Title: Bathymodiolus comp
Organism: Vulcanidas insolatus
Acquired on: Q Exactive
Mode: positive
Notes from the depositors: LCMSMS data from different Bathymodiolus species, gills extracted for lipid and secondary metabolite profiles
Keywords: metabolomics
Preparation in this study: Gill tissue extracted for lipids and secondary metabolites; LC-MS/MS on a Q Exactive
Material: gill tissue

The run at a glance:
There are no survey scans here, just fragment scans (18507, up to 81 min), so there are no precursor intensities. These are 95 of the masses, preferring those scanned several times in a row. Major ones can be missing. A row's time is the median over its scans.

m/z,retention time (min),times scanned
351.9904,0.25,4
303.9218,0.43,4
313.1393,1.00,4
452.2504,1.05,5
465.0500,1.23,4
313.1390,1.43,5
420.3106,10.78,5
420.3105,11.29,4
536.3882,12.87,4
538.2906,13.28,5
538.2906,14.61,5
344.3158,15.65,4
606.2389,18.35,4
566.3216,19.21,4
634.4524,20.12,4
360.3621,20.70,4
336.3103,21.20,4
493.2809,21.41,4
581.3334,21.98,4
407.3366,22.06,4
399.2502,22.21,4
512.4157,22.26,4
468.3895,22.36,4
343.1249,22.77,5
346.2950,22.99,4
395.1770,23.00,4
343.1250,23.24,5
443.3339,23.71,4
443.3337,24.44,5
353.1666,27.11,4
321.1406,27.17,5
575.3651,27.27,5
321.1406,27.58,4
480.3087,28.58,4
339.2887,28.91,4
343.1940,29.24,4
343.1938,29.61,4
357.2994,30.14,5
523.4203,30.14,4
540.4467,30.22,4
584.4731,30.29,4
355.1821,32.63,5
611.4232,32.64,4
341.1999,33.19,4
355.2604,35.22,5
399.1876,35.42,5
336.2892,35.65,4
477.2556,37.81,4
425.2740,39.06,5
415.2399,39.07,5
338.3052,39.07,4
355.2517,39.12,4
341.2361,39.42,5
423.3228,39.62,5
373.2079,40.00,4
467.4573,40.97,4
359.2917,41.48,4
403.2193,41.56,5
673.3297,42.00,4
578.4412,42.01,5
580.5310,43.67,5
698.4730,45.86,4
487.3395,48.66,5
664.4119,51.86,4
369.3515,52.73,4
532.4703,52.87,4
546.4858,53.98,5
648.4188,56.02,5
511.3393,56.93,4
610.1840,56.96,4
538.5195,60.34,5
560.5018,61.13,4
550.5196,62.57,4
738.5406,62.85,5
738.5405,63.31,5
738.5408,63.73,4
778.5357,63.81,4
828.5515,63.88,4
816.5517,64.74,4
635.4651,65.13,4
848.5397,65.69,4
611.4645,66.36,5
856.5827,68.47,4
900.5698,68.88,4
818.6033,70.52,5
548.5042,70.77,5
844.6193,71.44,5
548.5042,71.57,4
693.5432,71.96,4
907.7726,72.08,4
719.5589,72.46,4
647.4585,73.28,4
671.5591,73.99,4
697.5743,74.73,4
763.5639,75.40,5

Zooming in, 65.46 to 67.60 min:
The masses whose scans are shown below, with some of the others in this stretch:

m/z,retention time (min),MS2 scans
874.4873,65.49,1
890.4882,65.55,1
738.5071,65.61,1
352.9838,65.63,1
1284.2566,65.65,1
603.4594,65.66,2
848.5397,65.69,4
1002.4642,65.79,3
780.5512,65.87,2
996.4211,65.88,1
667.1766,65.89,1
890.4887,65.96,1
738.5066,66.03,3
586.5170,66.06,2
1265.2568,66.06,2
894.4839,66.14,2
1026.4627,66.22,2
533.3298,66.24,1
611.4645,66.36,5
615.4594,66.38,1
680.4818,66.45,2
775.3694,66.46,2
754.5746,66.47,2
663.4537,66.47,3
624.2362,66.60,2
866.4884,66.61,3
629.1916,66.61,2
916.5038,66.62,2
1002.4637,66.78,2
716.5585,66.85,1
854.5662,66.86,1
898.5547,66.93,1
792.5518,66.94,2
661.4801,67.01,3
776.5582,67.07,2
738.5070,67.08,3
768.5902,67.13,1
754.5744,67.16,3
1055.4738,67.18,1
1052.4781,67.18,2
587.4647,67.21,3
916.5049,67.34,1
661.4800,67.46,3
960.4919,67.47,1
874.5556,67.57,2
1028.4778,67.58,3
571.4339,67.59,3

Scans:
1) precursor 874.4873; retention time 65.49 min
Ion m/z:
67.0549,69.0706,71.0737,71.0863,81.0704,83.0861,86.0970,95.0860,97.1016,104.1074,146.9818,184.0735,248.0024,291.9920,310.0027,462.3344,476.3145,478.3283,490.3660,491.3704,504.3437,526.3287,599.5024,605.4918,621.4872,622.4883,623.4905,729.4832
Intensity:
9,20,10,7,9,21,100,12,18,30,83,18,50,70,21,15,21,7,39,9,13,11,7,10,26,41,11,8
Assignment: Small ions: 104.1074 C5H14NO+, 97.1016 C7H13+, 95.0860 C7H11+, 86.0970 C5H12N+, 83.0861 C6H11+, 81.0704 C6H9+, 71.0863 C5H11+, 69.0706 C5H9+, 67.0549 C5H7+. Possible markers: 104.1074 (choline). No formula scored well. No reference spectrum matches.

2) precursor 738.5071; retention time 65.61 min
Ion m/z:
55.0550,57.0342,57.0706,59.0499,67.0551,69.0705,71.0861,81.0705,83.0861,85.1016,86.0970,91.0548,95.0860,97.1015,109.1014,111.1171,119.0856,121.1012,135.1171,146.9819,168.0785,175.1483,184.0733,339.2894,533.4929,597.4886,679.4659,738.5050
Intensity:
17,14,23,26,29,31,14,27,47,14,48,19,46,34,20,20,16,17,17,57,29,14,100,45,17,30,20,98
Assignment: Composition C41H73NO8P+; not identified further. Likely class: Glycerophospholipids.
Fragment ions:
738.5050 precursor
597.4886 C39H65O4+
533.4929 C35H65O3+
339.2894 C21H39O3+
184.0733 C5H15NO4P+
175.1483 C13H19+
168.0785 C5H15NO3P+
135.1171 C10H15+
121.1012 C9H13+
119.0856 C9H11+
111.1171 C8H15+
109.1014 C8H13+
97.1015 C7H13+
95.0860 C7H11+
91.0548 C7H7+
86.0970 C5H12N+
85.1016 C6H13+
83.0861 C6H11+
81.0705 C6H9+
71.0861 C5H11+
69.0705 C5H9+
67.0551 C5H7+
59.0499 C3H7O+
57.0706 C4H9+
57.0342 C3H5O+
55.0550 C4H7+

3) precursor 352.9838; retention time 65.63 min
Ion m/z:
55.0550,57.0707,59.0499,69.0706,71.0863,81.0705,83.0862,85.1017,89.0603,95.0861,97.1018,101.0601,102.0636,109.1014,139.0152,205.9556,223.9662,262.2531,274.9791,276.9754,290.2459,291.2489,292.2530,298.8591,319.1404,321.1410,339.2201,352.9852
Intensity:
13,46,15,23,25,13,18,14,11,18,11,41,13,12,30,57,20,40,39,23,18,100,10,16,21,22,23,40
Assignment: Small ions: 109.1014 C8H13+, 101.0601 C5H9O2+, 97.1018 C7H13+, 95.0861 C7H11+, 89.0603 C4H9O2+, 85.1017 C6H13+, 83.0862 C6H11+, 81.0705 C6H9+, 71.0863 C5H11+, 69.0706 C5H9+. No formula scored well. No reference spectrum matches.

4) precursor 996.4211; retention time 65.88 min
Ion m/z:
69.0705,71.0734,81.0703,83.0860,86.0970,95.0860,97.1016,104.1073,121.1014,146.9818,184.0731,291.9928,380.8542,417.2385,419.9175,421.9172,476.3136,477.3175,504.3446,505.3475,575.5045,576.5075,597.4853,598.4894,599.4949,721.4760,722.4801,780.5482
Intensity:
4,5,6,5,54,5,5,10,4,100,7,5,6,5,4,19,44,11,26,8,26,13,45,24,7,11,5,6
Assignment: Small ions: 104.1073 C5H14NO+, 86.0970 C5H12N+, 83.0860 C6H11+, 81.0703 C6H9+. No formula scored well. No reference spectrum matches.

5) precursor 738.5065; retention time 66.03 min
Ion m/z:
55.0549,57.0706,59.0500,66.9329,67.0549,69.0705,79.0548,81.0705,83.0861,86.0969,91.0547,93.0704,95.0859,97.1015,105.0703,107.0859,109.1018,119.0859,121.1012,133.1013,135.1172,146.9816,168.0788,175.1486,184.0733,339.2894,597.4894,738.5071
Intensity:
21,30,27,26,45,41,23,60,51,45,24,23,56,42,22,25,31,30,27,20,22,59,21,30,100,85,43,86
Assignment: Composition C41H73NO8P+; not identified further. Likely class: Glycerophospholipids.
Fragment ions:
738.5071 precursor
597.4894 C39H65O4+
339.2894 C21H39O3+
184.0733 C5H15NO4P+
175.1486 C13H19+
168.0788 C5H15NO3P+
135.1172 C10H15+
133.1013 C10H13+
121.1012 C9H13+
119.0859 C9H11+
109.1018 C8H13+
107.0859 C8H11+
105.0703 C8H9+
97.1015 C7H13+
95.0859 C7H11+
93.0704 C7H9+
91.0547 C7H7+
86.0969 C5H12N+
83.0861 C6H11+
81.0705 C6H9+
79.0548 C6H7+
69.0705 C5H9+
67.0549 C5H7+
59.0500 C3H7O+
57.0706 C4H9+
55.0549 C4H7+

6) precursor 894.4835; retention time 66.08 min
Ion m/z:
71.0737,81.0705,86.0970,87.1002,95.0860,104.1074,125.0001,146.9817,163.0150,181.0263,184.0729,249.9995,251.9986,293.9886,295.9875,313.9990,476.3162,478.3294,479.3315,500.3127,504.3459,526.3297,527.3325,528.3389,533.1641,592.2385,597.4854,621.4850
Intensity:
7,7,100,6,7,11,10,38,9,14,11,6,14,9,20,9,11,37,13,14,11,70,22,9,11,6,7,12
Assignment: Small ions: 104.1074 C5H14NO+, 95.0860 C7H11+, 86.0970 C5H12N+, 81.0705 C6H9+. No formula scored well. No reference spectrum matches.

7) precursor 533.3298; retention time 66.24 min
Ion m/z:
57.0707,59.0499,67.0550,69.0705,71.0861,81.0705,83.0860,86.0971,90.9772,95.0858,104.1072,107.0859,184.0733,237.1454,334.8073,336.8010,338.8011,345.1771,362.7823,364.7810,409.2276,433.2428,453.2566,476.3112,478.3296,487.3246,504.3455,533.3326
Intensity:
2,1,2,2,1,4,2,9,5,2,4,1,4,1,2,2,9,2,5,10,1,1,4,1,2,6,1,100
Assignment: Small ions: 107.0859 C8H11+, 104.1072 C5H14NO+, 95.0858 C7H11+, 86.0971 C5H12N+, 83.0860 C6H11+, 81.0705 C6H9+, 71.0861 C5H11+, 69.0705 C5H9+, 67.0550 C5H7+, 59.0499 C3H7O+. Possible markers: 104.1072 (choline). No formula scored well. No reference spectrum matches.

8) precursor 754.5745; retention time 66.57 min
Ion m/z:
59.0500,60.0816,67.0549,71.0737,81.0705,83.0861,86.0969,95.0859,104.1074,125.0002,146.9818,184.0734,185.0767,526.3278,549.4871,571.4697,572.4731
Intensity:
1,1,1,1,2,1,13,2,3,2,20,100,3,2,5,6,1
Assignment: Best ion formula, uncertain: C43H81NO7P+.
Fragment ions:
184.0734 C5H15NO4P+
86.0969 C5H12N+

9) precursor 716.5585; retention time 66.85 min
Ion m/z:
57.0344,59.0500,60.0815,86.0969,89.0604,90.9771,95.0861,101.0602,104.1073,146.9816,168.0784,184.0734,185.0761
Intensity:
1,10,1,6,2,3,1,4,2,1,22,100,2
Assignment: Level 3: PC O-32:2 | C40H78NO7P | [M+H]+.
Fragment ions:
184.0734 C5H15NO4P+
168.0784 C5H15NO3P+
101.0602 C5H9O2+
86.0969 C5H12N+
59.0500 C3H7O+

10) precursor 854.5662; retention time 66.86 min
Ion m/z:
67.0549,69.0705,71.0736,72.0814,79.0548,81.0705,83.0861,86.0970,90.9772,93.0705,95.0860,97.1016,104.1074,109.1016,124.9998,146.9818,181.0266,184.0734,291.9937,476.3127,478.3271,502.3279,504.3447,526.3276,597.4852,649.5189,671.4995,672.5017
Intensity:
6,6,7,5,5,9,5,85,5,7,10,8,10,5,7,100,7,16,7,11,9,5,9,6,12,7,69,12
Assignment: Ion C48H82NNaO8P+, likely [M+Na]+ of C48H82NO8P; structure open.
Fragment ions:
526.3276 C26H50NNaO6P+
502.3279 C24H50NNaO6P+
478.3271 C22H50NNaO6P+
476.3127 C22H48NNaO6P+
146.9818 C2H5NaO4P+
109.1016 C8H13+
104.1074 C5H14NO+
97.1016 C7H13+
95.0860 C7H11+
93.0705 C7H9+
86.0970 C5H12N+
83.0861 C6H11+
81.0705 C6H9+
79.0548 C6H7+
72.0814 C4H10N+
69.0705 C5H9+
67.0549 C5H7+

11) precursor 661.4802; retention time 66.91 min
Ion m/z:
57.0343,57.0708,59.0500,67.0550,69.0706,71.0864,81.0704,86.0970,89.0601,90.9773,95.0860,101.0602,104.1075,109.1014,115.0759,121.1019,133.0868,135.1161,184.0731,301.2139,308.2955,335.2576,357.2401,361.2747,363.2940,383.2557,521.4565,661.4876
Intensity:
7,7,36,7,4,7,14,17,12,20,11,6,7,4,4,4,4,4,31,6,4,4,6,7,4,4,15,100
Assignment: Small ions: 133.0868 C6H13O3+, 121.1019 C9H13+, 115.0759 C6H11O2+, 109.1014 C8H13+, 104.1075 C5H14NO+, 101.0602 C5H9O2+, 95.0860 C7H11+, 89.0601 C4H9O2+, 86.0970 C5H12N+, 81.0704 C6H9+, 69.0706 C5H9+. Possible markers: 104.1075 (choline), 89.0601 (polyethylene glycol unit). No formula scored well. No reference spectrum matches.

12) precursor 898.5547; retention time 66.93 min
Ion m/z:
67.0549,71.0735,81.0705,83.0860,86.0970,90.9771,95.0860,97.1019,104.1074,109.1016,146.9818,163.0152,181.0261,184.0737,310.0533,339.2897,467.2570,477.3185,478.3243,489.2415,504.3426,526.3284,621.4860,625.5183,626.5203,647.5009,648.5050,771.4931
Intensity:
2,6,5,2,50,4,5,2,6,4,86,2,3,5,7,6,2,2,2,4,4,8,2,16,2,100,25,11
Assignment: Small ions: 104.1074 C5H14NO+, 86.0970 C5H12N+, 81.0705 C6H9+. No formula scored well. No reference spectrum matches.

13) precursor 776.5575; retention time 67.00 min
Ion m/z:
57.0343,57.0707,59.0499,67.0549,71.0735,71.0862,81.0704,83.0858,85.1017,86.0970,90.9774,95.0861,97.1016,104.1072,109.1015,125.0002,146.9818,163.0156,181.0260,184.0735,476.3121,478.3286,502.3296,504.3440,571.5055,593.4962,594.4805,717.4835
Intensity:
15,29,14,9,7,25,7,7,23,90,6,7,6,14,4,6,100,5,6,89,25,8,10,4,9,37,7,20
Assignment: Small ions: 104.1072 C5H14NO+, 97.1016 C7H13+, 95.0861 C7H11+, 86.0970 C5H12N+, 85.1017 C6H13+, 83.0858 C6H11+, 81.0704 C6H9+, 71.0862 C5H11+, 67.0549 C5H7+. No formula scored well. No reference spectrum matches. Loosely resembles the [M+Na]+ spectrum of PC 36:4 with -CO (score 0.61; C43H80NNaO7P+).

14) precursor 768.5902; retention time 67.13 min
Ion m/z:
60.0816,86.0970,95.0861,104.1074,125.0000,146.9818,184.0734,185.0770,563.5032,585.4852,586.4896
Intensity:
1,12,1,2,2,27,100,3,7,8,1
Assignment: Composition C44H83NO7P+; not identified further.
Fragment ions:
184.0734 C5H15NO4P+
86.0970 C5H12N+

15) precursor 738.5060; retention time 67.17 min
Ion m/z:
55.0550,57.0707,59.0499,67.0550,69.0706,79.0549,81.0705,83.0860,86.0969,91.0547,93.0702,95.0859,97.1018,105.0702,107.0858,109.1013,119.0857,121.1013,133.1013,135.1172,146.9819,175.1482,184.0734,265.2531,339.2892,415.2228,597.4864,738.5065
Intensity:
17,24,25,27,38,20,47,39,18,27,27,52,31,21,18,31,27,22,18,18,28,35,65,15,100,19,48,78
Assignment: Composition C41H73NO8P+; not identified further.
Fragment ions:
738.5065 precursor
265.2531 C18H33O+
184.0734 C5H15NO4P+
175.1482 C13H19+
135.1172 C10H15+
133.1013 C10H13+
121.1013 C9H13+
119.0857 C9H11+
109.1013 C8H13+
107.0858 C8H11+
105.0702 C8H9+
97.1018 C7H13+
95.0859 C7H11+
93.0702 C7H9+
91.0547 C7H7+
86.0969 C5H12N+
83.0860 C6H11+
81.0705 C6H9+
79.0549 C6H7+
69.0706 C5H9+
67.0550 C5H7+
59.0499 C3H7O+
57.0707 C4H9+
55.0550 C4H7+

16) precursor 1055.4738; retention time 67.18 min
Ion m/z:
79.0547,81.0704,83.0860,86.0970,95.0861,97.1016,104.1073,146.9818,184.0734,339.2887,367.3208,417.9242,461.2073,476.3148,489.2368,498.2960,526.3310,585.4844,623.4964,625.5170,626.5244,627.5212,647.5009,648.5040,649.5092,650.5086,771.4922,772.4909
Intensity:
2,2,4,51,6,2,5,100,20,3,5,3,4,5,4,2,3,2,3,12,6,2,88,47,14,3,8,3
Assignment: Small ions: 104.1073 C5H14NO+, 95.0861 C7H11+, 86.0970 C5H12N+. No formula scored well. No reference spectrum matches.

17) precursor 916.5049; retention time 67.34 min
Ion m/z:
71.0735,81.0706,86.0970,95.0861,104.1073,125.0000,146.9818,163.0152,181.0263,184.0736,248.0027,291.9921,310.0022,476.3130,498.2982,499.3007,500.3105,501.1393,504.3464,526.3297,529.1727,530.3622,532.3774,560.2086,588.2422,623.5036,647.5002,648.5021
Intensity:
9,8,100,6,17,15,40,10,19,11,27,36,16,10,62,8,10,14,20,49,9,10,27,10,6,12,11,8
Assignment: Small ions: 104.1073 C5H14NO+, 95.0861 C7H11+, 86.0970 C5H12N+, 81.0706 C6H9+. Possible markers: 104.1073 (choline). No formula scored well. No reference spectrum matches.

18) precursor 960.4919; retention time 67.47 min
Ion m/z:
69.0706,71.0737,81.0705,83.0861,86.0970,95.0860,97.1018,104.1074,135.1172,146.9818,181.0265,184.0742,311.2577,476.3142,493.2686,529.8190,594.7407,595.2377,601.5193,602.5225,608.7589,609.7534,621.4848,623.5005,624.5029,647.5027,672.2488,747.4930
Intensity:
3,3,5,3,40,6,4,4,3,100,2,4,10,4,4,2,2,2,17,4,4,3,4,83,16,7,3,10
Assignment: Small ions: 95.0860 C7H11+, 86.0970 C5H12N+. No formula scored well. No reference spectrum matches.

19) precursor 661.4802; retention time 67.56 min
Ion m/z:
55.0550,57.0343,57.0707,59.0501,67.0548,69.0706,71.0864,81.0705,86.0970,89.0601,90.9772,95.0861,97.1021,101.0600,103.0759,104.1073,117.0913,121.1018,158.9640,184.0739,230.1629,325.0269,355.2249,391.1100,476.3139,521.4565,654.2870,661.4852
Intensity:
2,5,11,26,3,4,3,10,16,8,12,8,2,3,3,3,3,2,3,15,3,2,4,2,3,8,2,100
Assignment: Small ions: 121.1018 C9H13+, 117.0913 C6H13O2+, 104.1073 C5H14NO+, 103.0759 C5H11O2+, 101.0600 C5H9O2+, 95.0861 C7H11+, 89.0601 C4H9O2+, 86.0970 C5H12N+, 81.0705 C6H9+, 69.0706 C5H9+, 67.0548 C5H7+, 55.0550 C4H7+. Possible markers: 89.0601 (polyethylene glycol unit). No formula scored well. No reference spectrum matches.

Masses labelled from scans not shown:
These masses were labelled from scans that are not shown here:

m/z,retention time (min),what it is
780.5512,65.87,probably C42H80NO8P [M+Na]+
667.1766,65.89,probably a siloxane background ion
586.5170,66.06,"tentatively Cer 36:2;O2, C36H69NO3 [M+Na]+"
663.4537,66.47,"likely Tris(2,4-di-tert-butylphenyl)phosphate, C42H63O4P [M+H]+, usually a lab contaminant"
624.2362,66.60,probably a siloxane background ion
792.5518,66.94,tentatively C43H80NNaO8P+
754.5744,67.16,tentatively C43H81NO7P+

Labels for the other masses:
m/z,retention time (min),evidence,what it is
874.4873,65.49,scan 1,unlabelled
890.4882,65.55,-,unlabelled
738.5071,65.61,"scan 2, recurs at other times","C41H73NO8P+ (perhaps background, or a peak's tail)"
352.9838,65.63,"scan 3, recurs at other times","unlabelled (perhaps background, or a peak's tail)"
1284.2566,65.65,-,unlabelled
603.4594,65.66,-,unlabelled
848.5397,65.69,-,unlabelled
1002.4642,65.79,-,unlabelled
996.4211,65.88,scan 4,unlabelled
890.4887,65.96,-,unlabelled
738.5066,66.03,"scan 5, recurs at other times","C41H73NO8P+ (perhaps background, or a peak's tail)"
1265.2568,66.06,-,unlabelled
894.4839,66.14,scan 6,unlabelled
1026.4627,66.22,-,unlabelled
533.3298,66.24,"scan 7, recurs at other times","unlabelled (perhaps background, or a peak's tail)"
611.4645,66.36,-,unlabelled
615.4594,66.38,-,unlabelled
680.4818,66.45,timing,"probably [M+NH4]+ of the molecule that gives 663.4537 (likely Tris(2,4-di-tert-butylphenyl)phosphate), usually a lab contaminant"
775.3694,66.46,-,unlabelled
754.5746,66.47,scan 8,tentatively C43H81NO7P+
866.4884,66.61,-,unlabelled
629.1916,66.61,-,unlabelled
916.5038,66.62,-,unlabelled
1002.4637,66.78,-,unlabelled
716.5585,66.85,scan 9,"PC O-32:2, C40H78NO7P [M+H]+"
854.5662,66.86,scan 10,probably C48H82NO8P [M+Na]+
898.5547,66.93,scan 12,unlabelled
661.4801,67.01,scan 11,unlabelled
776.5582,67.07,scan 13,unlabelled
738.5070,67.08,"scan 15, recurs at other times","C41H73NO8P+ (perhaps background, or a peak's tail)"
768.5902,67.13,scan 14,C44H83NO7P+
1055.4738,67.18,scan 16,unlabelled
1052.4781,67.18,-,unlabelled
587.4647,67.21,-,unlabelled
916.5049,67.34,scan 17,unlabelled
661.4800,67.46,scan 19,unlabelled
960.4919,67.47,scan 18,unlabelled
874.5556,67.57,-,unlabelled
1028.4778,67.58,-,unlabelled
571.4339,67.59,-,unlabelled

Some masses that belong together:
- At 66.47 min, 2 masses probably come from one molecule, likely Tris(2,4-di-tert-butylphenyl)phosphate (C42H63O4P), usually a lab contaminant: 663.4537 [M+H]+ and 680.4818 [M+NH4]+.